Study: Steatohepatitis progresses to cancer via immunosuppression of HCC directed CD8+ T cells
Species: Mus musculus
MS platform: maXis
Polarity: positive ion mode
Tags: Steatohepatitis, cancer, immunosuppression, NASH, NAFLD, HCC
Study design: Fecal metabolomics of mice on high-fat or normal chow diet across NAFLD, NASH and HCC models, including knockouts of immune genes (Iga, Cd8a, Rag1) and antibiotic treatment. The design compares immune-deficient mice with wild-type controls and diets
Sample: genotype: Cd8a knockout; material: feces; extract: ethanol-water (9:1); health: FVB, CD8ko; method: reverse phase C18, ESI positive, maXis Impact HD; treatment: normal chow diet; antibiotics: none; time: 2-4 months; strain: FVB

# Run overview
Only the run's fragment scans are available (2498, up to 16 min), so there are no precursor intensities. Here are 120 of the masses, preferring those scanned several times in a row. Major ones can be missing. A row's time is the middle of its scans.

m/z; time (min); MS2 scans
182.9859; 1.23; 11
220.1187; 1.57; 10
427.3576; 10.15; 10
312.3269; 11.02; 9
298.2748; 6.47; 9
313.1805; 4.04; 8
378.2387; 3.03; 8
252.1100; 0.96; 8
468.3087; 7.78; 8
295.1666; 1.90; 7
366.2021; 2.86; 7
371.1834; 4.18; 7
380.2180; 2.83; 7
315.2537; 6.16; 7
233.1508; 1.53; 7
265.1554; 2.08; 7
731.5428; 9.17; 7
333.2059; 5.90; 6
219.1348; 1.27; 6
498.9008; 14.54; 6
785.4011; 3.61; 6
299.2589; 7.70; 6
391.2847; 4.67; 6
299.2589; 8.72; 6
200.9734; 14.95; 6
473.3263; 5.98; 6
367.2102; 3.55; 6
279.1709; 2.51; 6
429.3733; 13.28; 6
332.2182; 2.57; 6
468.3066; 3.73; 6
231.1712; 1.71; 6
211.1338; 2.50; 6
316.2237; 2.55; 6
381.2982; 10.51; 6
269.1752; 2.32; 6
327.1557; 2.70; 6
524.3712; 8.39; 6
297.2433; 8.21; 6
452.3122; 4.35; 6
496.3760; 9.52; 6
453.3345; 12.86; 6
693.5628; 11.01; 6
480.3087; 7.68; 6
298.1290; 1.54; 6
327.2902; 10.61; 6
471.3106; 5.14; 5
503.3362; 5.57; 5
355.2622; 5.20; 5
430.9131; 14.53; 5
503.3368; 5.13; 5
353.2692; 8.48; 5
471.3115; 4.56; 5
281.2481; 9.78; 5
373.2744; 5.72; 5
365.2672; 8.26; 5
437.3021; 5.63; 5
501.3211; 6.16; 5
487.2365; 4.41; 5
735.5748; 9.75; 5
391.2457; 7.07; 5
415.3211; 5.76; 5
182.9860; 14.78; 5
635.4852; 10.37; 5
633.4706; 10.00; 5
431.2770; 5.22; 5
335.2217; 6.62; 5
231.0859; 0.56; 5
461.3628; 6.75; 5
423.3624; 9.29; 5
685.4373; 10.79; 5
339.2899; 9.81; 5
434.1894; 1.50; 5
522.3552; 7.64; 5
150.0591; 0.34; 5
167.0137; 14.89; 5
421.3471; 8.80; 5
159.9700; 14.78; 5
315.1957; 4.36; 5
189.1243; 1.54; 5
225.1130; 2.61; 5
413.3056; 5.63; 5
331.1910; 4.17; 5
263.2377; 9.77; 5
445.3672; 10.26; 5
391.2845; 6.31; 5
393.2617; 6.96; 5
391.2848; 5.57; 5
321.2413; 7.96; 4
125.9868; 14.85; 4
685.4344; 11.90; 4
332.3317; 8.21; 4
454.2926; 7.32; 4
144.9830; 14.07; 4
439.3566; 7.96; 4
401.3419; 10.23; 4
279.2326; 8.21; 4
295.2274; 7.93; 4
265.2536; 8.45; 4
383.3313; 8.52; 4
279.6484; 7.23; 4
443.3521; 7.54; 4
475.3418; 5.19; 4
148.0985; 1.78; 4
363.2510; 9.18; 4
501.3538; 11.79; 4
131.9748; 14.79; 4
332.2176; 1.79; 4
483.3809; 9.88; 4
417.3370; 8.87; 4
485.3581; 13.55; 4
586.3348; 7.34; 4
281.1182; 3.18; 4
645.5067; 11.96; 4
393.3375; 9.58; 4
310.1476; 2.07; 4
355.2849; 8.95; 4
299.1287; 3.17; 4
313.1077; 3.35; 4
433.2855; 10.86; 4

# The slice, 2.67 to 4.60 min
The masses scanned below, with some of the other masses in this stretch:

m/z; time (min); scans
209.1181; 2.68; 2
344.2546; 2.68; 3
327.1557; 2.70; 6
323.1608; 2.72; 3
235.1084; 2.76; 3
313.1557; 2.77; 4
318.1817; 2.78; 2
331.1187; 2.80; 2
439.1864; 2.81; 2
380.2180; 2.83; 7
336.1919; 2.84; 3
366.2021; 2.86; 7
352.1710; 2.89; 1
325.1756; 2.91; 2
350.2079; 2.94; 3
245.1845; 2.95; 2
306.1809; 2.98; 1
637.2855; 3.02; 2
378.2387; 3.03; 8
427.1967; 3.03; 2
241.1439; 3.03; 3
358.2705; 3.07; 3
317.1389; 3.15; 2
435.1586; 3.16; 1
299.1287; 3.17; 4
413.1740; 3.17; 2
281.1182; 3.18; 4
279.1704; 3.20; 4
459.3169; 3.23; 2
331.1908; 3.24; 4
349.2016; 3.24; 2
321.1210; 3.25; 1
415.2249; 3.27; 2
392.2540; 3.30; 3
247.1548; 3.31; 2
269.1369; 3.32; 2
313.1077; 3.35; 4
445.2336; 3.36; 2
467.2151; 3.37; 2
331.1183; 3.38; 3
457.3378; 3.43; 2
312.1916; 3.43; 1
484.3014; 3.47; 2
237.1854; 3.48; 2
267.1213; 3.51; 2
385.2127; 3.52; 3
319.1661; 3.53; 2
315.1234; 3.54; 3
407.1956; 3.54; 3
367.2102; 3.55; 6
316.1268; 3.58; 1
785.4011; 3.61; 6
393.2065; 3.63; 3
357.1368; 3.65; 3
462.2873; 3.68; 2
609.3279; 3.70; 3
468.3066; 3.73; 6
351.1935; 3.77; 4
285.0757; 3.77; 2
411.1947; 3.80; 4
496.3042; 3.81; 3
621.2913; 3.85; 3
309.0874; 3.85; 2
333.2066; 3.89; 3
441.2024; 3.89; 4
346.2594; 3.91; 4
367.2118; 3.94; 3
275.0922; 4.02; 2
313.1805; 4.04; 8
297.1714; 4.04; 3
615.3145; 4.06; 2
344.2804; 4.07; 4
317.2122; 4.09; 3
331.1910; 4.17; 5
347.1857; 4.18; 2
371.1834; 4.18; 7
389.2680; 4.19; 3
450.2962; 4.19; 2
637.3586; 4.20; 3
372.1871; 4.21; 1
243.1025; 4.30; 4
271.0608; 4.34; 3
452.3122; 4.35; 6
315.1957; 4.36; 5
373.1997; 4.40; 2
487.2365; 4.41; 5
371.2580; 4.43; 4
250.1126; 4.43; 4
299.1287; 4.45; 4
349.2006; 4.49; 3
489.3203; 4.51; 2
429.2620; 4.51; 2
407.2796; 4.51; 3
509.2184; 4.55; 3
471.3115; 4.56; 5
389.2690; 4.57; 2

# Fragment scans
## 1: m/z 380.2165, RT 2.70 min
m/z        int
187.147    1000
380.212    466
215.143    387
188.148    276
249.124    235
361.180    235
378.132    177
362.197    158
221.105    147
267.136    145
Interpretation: Composition C19H30N3O5+; not identified further. A better scan would help confirm this.

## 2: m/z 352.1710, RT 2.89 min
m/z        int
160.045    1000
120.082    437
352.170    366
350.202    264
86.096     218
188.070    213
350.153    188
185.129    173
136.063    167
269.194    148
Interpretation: Small ions: 120.082 C8H10N+, 86.096 C5H12N+. Formula: undetermined. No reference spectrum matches.

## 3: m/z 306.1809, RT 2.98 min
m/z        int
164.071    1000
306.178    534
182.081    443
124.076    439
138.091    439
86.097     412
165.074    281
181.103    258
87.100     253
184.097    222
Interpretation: Small ions: 86.097 C5H12N+. Ranked ion formulas (unconfirmed): C16H24N3O3+, score 0.15. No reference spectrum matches.

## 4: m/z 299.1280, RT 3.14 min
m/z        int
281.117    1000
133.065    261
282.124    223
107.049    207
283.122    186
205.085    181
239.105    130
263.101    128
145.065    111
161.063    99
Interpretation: Composition C18H19O4+; not identified further. (p = 1.00).
Annotated peaks: 281.117 C18H17O3+ (loss of H2O) | 205.085 C12H13O3+ (loss of C6H6O) | 145.065 C10H9O+ | 133.065 C9H9O+ | 107.049 C7H7O+
Possible structures for C18H18O4 [M+H]+ (probability): Enterolactone, O=C1OCC(Cc2cccc(O)c2)C1Cc1cccc(O)c1: 34% | 5',5''-Didemethoxypinoresinol, Oc1ccc(C2OCC3C(c4ccc(O)cc4)OCC23)cc1: 3% | something else: 63%

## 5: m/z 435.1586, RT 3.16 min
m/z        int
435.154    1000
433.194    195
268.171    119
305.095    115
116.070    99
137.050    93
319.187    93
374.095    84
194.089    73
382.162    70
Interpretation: Small ions: 116.070 C5H10NO2+. Formula: undetermined. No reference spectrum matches.

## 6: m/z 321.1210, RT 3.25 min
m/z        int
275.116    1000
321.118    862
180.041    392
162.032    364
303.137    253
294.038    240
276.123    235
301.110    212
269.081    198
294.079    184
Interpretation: Neutral losses: CH2O2 to 275.116. Formula: undetermined. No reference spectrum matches.

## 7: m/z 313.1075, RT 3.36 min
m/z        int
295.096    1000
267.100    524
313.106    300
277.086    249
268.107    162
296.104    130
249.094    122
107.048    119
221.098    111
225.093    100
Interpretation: Composition C18H17O5+; not identified further. (p = 1.00).
Annotated peaks: 313.106 C18H17O5+ (precursor) | 295.096 C18H15O4+ (loss of H2O) | 277.086 C18H13O3+ (loss of 2 H2O) | 267.100 C17H15O3+ (loss of CH2O2) | 225.093 C15H13O2+ (loss of C3H4O3) | 221.098 C16H13O+ (loss of C2H4O4) | 107.048 C7H7O+

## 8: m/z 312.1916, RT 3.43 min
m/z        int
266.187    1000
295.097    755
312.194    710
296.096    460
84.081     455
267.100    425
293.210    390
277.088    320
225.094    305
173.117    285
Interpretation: Neutral losses: CH2O2 to 266.187. Small ions: 84.081 C5H10N+. Formula: undetermined. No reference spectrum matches.

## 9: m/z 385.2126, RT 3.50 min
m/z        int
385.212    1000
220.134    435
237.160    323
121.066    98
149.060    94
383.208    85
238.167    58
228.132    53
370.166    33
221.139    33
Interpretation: Composition C22H29N2O4+; not identified further. (p = 0.99).
Annotated peaks: 385.212 C22H29N2O4+ (precursor) | 237.160 C13H21N2O2+ | 220.134 C13H18NO2+ | 149.060 C9H9O2+ | 121.066 C8H9O+

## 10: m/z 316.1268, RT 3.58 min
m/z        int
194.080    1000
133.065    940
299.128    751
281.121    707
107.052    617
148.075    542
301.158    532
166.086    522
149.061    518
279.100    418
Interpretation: Best ion formula, uncertain: C18H19O5+. The selected precursor is its M+1 isotope peak.

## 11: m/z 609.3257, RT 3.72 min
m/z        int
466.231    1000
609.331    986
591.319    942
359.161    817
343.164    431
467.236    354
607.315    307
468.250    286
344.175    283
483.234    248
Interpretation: C33H45N4O7+; most likely C33H44N4O7 as [M+H]+. No structure assigned. (p = 0.95).
Annotated peaks: 609.331 C33H45N4O7+ (precursor) | 591.319 C33H43N4O6+ (loss of H2O) | 466.231 C26H32N3O5+ | 359.161 C19H23N2O5+ | 344.175 C22H22N3O+

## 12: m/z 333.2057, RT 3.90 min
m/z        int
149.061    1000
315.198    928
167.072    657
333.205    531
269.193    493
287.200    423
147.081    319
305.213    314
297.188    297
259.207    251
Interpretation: Composition C20H29O4+; not identified further. (p = 1.00).
Annotated peaks: 333.205 C20H29O4+ (precursor) | 315.198 C20H27O3+ (loss of H2O) | 305.213 C19H29O3+ (loss of CO) | 287.200 C19H27O2+ (loss of CH2O2) | 269.193 C19H25O+ (loss of CH2O2 + H2O) | 259.207 C18H27O+ (loss of C2H2O3) | 167.072 C9H11O3+ | 149.061 C9H9O2+ | 147.081 C10H11O+

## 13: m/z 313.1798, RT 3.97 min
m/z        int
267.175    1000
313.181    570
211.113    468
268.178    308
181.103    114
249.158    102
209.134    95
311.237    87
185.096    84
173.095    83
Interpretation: Composition C20H25O3+; not identified further. (p = 1.00).
Annotated peaks: 313.181 C20H25O3+ (precursor) | 267.175 C19H23O+ (loss of CH2O2) | 211.113 C15H15O+ | 209.134 C16H17+ | 185.096 C13H13O+ | 173.095 C12H13O+

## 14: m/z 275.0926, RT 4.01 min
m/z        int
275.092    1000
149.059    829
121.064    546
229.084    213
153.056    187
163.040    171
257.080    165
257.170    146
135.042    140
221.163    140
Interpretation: Best ion formula, uncertain: C15H15O5+. (p = 0.88).
Annotated peaks: 275.092 C15H15O5+ (precursor) | 257.080 C15H13O4+ (loss of H2O) | 163.040 C9H7O3+ | 153.056 C8H9O3+ | 149.059 C9H9O2+ | 121.064 C8H9O+

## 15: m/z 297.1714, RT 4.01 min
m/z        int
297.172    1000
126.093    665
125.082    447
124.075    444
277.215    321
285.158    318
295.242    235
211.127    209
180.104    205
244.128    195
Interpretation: Small ions: 126.093 C7H12NO+. Formula: undetermined. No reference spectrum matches.

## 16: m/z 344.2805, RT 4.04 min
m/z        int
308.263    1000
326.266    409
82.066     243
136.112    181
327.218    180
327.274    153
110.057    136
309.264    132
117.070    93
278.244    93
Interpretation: Best ion formula, uncertain: C19H38NO4+.

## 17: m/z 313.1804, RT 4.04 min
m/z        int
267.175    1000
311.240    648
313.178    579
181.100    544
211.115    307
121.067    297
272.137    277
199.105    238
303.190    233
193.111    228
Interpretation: Composition C20H25O3+; not identified further. Some main peaks are unassigned, so the spectrum may be mixed.

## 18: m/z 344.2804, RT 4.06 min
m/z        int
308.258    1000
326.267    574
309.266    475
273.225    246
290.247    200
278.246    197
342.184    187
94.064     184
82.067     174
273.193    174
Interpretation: Composition C19H38NO4+; not identified further. Some main peaks are unassigned, so the spectrum may be mixed.

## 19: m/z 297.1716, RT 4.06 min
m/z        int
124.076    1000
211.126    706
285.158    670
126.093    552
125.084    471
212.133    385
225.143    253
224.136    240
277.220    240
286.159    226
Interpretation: Small ions: 126.093 C7H12NO+. Formula: undetermined. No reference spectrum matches.

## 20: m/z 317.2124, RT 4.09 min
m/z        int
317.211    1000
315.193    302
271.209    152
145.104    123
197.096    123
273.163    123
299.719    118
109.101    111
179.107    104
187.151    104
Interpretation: Composition C20H29O3+; not identified further.

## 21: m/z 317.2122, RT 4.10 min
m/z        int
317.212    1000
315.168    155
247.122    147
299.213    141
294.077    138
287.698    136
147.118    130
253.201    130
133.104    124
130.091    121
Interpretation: Composition C20H29O3+; not identified further. A better scan would help confirm this. Some main peaks are unassigned, so the spectrum may be mixed.

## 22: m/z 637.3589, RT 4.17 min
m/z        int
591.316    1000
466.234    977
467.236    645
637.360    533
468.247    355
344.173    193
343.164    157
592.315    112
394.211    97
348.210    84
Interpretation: Best ion formula, uncertain: C35H49N4O7+. (p = 0.69).
Annotated peaks: 637.360 C35H49N4O7+ (precursor) | 591.316 C33H43N4O6+ (loss of C2H6O) | 468.247 C26H34N3O5+ | 466.234 C26H32N3O5+ | 348.210 C22H26N3O+

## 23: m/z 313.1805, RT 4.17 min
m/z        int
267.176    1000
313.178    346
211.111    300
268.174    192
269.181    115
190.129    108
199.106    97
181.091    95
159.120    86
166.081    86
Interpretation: C20H25O3+; most likely C20H24O3 as [M+H]+. No structure assigned. (p = 0.76).
Annotated peaks: 313.178 C20H25O3+ (precursor) | 267.176 C19H23O+ (loss of CH2O2) | 211.111 C15H15O+

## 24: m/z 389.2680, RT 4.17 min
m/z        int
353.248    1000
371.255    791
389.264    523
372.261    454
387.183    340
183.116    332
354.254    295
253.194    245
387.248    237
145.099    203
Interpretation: Neutral losses: 2 H2O to 353.248. Formula: undetermined. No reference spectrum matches.

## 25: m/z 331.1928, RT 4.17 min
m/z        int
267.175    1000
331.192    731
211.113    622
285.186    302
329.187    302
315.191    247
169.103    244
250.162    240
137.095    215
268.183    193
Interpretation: Best ion formula, uncertain: C20H27O4+.

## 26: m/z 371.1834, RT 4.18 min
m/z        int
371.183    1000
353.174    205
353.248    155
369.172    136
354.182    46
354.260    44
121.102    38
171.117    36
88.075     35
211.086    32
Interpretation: Best ion formula, uncertain: C20H28NaO5+.

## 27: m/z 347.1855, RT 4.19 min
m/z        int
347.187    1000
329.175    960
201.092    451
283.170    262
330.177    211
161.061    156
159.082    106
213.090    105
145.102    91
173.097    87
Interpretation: Composition C20H27O5+; not identified further. (p = 0.98).
Annotated peaks: 347.187 C20H27O5+ (precursor) | 329.175 C20H25O4+ (loss of H2O) | 283.170 C19H23O2+ (loss of CH2O2 + H2O) | 213.090 C14H13O2+ | 201.092 C13H13O2+ | 173.097 C12H13O+ | 161.061 C10H9O2+ | 159.082 C11H11O+ | 145.102 C11H13+

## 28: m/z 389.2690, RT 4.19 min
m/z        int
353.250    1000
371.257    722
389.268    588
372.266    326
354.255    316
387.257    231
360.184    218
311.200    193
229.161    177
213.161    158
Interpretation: Composition C24H37O4+; not identified further.

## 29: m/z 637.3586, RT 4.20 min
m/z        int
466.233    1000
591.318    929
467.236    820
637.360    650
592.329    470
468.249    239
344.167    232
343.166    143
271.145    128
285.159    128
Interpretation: Best ion formula, uncertain: C35H49N4O7+. (p = 0.69).
Annotated peaks: 637.360 C35H49N4O7+ (precursor) | 591.318 C33H43N4O6+ (loss of C2H6O) | 468.249 C26H34N3O5+ | 466.233 C26H32N3O5+ | 344.167 C23H22NO2+ | 343.166 C19H23N2O4+ | 271.145 C16H19N2O2+

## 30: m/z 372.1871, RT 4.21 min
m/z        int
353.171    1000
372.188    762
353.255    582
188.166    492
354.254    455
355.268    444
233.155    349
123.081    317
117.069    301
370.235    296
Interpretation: Best ion formula, uncertain: C20H28NaO5+. The selected precursor is its M+1 isotope peak.

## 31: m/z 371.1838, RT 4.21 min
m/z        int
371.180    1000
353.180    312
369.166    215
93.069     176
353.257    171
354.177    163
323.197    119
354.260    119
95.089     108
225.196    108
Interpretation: Best ion formula, uncertain: C20H28NaO5+.

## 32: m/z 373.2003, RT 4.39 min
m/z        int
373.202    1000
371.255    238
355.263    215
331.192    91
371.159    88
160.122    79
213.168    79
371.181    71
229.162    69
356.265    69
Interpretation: Best ion formula, uncertain: C20H30NaO5+. This ion alone may not settle the call.

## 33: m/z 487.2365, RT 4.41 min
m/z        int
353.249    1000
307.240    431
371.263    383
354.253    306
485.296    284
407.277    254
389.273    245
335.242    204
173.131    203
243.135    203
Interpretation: Best ion formula, uncertain: C24H39O8S+. (p = 0.87).
Annotated peaks: 407.277 C24H39O5+ (loss of SO3) | 389.273 C24H37O4+ (loss of H2O4S) | 371.263 C21H39O3S+ | 353.249 C21H37O2S+ | 307.240 C23H31+

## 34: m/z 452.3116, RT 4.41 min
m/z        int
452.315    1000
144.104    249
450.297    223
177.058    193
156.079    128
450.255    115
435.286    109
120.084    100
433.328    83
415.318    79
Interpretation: Best ion formula, uncertain: C24H42N3O5+. A better scan would help confirm this.

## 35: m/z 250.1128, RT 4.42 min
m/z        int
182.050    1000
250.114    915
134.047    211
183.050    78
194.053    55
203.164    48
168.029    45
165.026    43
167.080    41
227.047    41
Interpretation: [M+H]+ of C11H15N5S; best candidate, uncertain: N-(3-methylbut-2-enyl)-2-methylsulfanyl-7H-purin-6-amine, CSc1nc(NCC=C(C)C)c2[nH]cnc2n1. A better scan would help confirm this. (p = 0.54).
Annotated peaks: 250.114 C11H16N5S+ (precursor) | 182.050 C6H8N5S+ (loss of C5H8) | 134.047 C5H4N5+
Possible structures for C11H15N5S [M+H]+ (probability): N-(3-methylbut-2-enyl)-2-methylsulfanyl-7H-purin-6-amine, CSc1nc(NCC=C(C)C)c2[nH]cnc2n1: 54% | something else: 46%

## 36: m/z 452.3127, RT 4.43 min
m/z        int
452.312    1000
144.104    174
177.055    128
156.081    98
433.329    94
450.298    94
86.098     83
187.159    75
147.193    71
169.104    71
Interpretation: Best ion formula, uncertain: C24H42N3O5+. A better scan would help confirm this.

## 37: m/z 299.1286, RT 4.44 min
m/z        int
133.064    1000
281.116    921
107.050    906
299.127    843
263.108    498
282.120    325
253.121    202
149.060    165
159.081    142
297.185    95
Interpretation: Tentative: Enterolactone (C18H18O4, [M+H]+), O=C1OCC(Cc2cccc(O)c2)C1Cc1cccc(O)c1, or a close isomer.
Annotated peaks: 299.127 C18H19O4+ (precursor) | 281.116 C18H17O3+ (loss of H2O) | 263.108 C18H15O2+ (loss of 2 H2O) | 253.121 C17H17O2+ (loss of CH2O2) | 159.081 C11H11O+ | 149.060 C9H9O2+ | 133.064 C9H9O+ | 107.050 C7H7O+

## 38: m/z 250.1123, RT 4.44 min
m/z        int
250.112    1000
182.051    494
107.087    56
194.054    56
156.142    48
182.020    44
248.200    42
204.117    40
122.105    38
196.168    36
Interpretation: [M+H]+ of C11H15N5S; best candidate, uncertain: N-(3-methylbut-2-enyl)-2-methylsulfanyl-7H-purin-6-amine, CSc1nc(NCC=C(C)C)c2[nH]cnc2n1. A better scan would help confirm this. (p = 0.54).
Annotated peaks: 250.112 C11H16N5S+ (precursor) | 182.051 C6H8N5S+ (loss of C5H8) | 107.087 C8H11+
Possible structures for C11H15N5S [M+H]+ (probability): N-(3-methylbut-2-enyl)-2-methylsulfanyl-7H-purin-6-amine, CSc1nc(NCC=C(C)C)c2[nH]cnc2n1: 54% | something else: 46%

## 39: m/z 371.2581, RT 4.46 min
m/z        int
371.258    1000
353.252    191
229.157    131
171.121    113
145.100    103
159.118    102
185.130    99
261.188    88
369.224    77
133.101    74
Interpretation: Composition C24H35O3+; not identified further. Possibly formed in the source.

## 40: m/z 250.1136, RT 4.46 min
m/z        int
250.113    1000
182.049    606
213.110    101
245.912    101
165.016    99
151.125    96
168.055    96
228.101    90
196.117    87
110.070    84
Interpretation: Best ion formula, uncertain: C11H16N5S+. A better scan would help confirm this.

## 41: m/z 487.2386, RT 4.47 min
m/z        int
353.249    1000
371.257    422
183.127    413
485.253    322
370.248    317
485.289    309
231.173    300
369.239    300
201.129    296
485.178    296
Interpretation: Best ion formula, uncertain: C24H39O8S+. A better scan would help confirm this. Some main peaks are unassigned, so the spectrum may be mixed.

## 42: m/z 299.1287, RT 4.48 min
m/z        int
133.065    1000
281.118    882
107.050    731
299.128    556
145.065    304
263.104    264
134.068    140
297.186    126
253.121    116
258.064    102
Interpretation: Likely Enterolactone, O=C1OCC(Cc2cccc(O)c2)C1Cc1cccc(O)c1 (C18H18O4, [M+H]+). (p = 0.85).
Annotated peaks: 299.128 C18H19O4+ (precursor) | 281.118 C18H17O3+ (loss of H2O) | 253.121 C17H17O2+ (loss of CH2O2) | 145.065 C10H9O+ | 133.065 C9H9O+ | 107.050 C7H7O+ (piece *Cc1cccc(O)c1)
Possible structures for C18H18O4 [M+H]+ (probability): Enterolactone, O=C1OCC(Cc2cccc(O)c2)C1Cc1cccc(O)c1: 85% | something else: 15%

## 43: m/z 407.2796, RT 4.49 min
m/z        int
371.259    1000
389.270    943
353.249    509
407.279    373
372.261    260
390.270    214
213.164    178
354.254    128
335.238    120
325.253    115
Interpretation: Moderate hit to 3-alpha-7-beta-12-keto, C(CC(=O)O)C(C)C1CCC2C3C(O)CC4CC(O)CCC4(C)C3CC(=O)C12C; C24H38O5 as [M+H]+. The formula is firmer than the structure. Ambiguous: 7-Ketodeoxycholic acid (CC(CCC(=O)O)C1CCC2C3C(=O)CC4CC(O)CCC4(C)C3CC(O)C12C) fits too.
Annotated peaks: 407.279 C24H39O5+ (precursor) | 389.270 C24H37O4+ (loss of H2O) | 371.259 C24H35O3+ (loss of 2 H2O) | 353.249 C24H33O2+ (loss of 3 H2O) | 335.238 C24H31O+ | 325.253 C23H33O+ | 213.164 C16H21+

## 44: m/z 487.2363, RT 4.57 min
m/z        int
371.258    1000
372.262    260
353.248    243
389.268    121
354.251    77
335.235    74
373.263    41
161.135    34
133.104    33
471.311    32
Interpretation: Best ion formula, uncertain: C24H39O8S+. A better scan would help confirm this.

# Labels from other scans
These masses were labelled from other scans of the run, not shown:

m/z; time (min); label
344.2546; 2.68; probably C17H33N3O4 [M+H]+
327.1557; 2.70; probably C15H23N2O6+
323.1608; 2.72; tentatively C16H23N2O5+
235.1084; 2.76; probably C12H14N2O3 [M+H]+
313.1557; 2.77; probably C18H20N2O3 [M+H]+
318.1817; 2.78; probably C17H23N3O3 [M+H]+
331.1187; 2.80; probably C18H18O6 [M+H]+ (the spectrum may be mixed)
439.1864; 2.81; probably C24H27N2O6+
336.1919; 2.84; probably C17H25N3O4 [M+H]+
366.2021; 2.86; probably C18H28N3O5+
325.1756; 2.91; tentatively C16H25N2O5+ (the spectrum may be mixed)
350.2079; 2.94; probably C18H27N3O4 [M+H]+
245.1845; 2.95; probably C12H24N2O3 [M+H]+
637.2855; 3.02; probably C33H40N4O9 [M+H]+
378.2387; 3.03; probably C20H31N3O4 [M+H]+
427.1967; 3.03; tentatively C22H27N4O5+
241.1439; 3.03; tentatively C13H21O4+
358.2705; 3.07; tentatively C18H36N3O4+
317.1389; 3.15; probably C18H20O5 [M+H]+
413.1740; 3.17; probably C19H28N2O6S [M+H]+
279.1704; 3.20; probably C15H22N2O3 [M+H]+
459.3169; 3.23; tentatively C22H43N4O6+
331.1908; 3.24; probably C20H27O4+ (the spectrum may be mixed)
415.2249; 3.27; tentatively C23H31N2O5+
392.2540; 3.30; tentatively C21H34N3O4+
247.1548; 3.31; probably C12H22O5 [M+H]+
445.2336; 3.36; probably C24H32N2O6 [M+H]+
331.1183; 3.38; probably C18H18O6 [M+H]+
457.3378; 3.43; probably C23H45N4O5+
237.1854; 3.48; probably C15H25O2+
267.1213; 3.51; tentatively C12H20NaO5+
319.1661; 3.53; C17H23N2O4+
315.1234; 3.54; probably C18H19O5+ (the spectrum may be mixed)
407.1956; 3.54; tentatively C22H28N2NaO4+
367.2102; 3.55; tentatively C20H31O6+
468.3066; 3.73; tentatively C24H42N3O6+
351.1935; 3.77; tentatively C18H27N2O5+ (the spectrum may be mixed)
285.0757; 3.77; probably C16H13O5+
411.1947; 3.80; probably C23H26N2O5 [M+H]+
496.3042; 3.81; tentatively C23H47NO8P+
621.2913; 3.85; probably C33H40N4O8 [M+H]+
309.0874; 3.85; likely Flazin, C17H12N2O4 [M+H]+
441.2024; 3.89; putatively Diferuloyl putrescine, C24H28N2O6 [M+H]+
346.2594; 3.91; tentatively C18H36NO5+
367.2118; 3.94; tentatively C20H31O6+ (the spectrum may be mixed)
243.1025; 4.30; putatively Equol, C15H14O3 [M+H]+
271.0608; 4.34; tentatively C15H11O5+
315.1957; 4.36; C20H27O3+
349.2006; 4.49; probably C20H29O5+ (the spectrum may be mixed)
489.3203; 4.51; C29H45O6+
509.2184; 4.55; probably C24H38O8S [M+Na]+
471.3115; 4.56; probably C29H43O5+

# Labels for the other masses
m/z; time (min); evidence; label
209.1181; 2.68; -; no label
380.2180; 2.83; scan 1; probably C19H30N3O5+
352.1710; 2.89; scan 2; no label
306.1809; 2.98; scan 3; no label
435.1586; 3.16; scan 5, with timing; probably [M+Na]+ of the molecule that gives 413.1740 (C19H28N2O6S)
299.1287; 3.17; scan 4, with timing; probably [M+H-H2O]+ of the molecule that gives 317.1389 (C18H20O5)
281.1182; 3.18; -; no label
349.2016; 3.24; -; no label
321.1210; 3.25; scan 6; no label
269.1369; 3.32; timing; probably [M+Na]+ of the molecule that gives 247.1548 (C12H22O5)
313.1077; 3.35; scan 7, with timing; probably [M+H-H2O]+ of the molecule that gives 331.1183 (C18H18O6)
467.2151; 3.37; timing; probably [M+Na]+ of the molecule that gives 445.2336 (C24H32N2O6)
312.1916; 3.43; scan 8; no label
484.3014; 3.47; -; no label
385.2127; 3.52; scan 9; C22H29N2O4+
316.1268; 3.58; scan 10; perhaps an isotope peak of C18H19O5+
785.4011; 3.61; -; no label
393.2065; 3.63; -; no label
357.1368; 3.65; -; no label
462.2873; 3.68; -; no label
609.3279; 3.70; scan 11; probably C33H44N4O7 [M+H]+
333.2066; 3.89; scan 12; C20H29O4+
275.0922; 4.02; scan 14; tentatively C15H15O5+
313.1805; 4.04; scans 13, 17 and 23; probably C20H24O3 [M+H]+
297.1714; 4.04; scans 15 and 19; no label
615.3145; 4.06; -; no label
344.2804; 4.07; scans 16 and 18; tentatively C19H38NO4+
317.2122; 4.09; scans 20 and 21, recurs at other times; probably C20H29O3+ (perhaps background, or a peak's tail)
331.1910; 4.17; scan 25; tentatively C20H27O4+
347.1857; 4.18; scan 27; C20H27O5+
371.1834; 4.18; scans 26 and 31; tentatively C20H28NaO5+
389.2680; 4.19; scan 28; probably C24H37O4+
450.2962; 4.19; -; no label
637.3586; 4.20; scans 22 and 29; tentatively C35H49N4O7+
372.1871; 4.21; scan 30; perhaps an isotope peak of C20H28NaO5+
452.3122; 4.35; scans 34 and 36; tentatively C24H42N3O5+
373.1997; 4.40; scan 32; tentatively C20H30NaO5+
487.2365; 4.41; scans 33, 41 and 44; tentatively C24H39O8S+
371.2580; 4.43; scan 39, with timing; probably [M+H-2H2O]+ of the molecule that gives 407.2796 (tentatively 3-alpha-7-beta-12-keto or an isomer)
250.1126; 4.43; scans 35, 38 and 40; tentatively N-(3-methylbut-2-enyl)-2-methylsulfanyl-7H-purin-6-amine, C11H15N5S [M+H]+
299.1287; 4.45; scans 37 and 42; likely Enterolactone, C18H18O4 [M+H]+
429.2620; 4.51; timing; probably [M+Na]+ of the molecule that gives 407.2796 (tentatively 3-alpha-7-beta-12-keto or an isomer)
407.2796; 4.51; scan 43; tentatively 3-alpha-7-beta-12-keto or an isomer, C24H38O5 [M+H]+
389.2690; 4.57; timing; probably [M+H-H2O]+ of the molecule that gives 407.2796 (tentatively 3-alpha-7-beta-12-keto or an isomer)

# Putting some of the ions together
- At 3.15 min, 2 masses probably come from one molecule, C18H20O5: 317.1389 [M+H]+ and 299.1287 [M+H-H2O]+.
- At 3.17 min, 2 masses probably come from one molecule, C19H28N2O6S: 413.1740 [M+H]+ and 435.1586 [M+Na]+.
- At 3.31 min, 2 masses probably come from one molecule, C12H22O5: 247.1548 [M+H]+ and 269.1369 [M+Na]+.
- At 3.36 min, 2 masses probably come from one molecule, C24H32N2O6: 445.2336 [M+H]+ and 467.2151 [M+Na]+.
- At 3.38 min, 2 masses probably come from one molecule, C18H18O6: 331.1183 [M+H]+ and 313.1077 [M+H-H2O]+.
- At 4.51 min, 4 masses probably come from one molecule, tentatively 3-alpha-7-beta-12-keto or an isomer (C24H38O5): 407.2796 [M+H]+, 429.2620 [M+Na]+, 389.2690 [M+H-H2O]+ and 371.2580 [M+H-2H2O]+.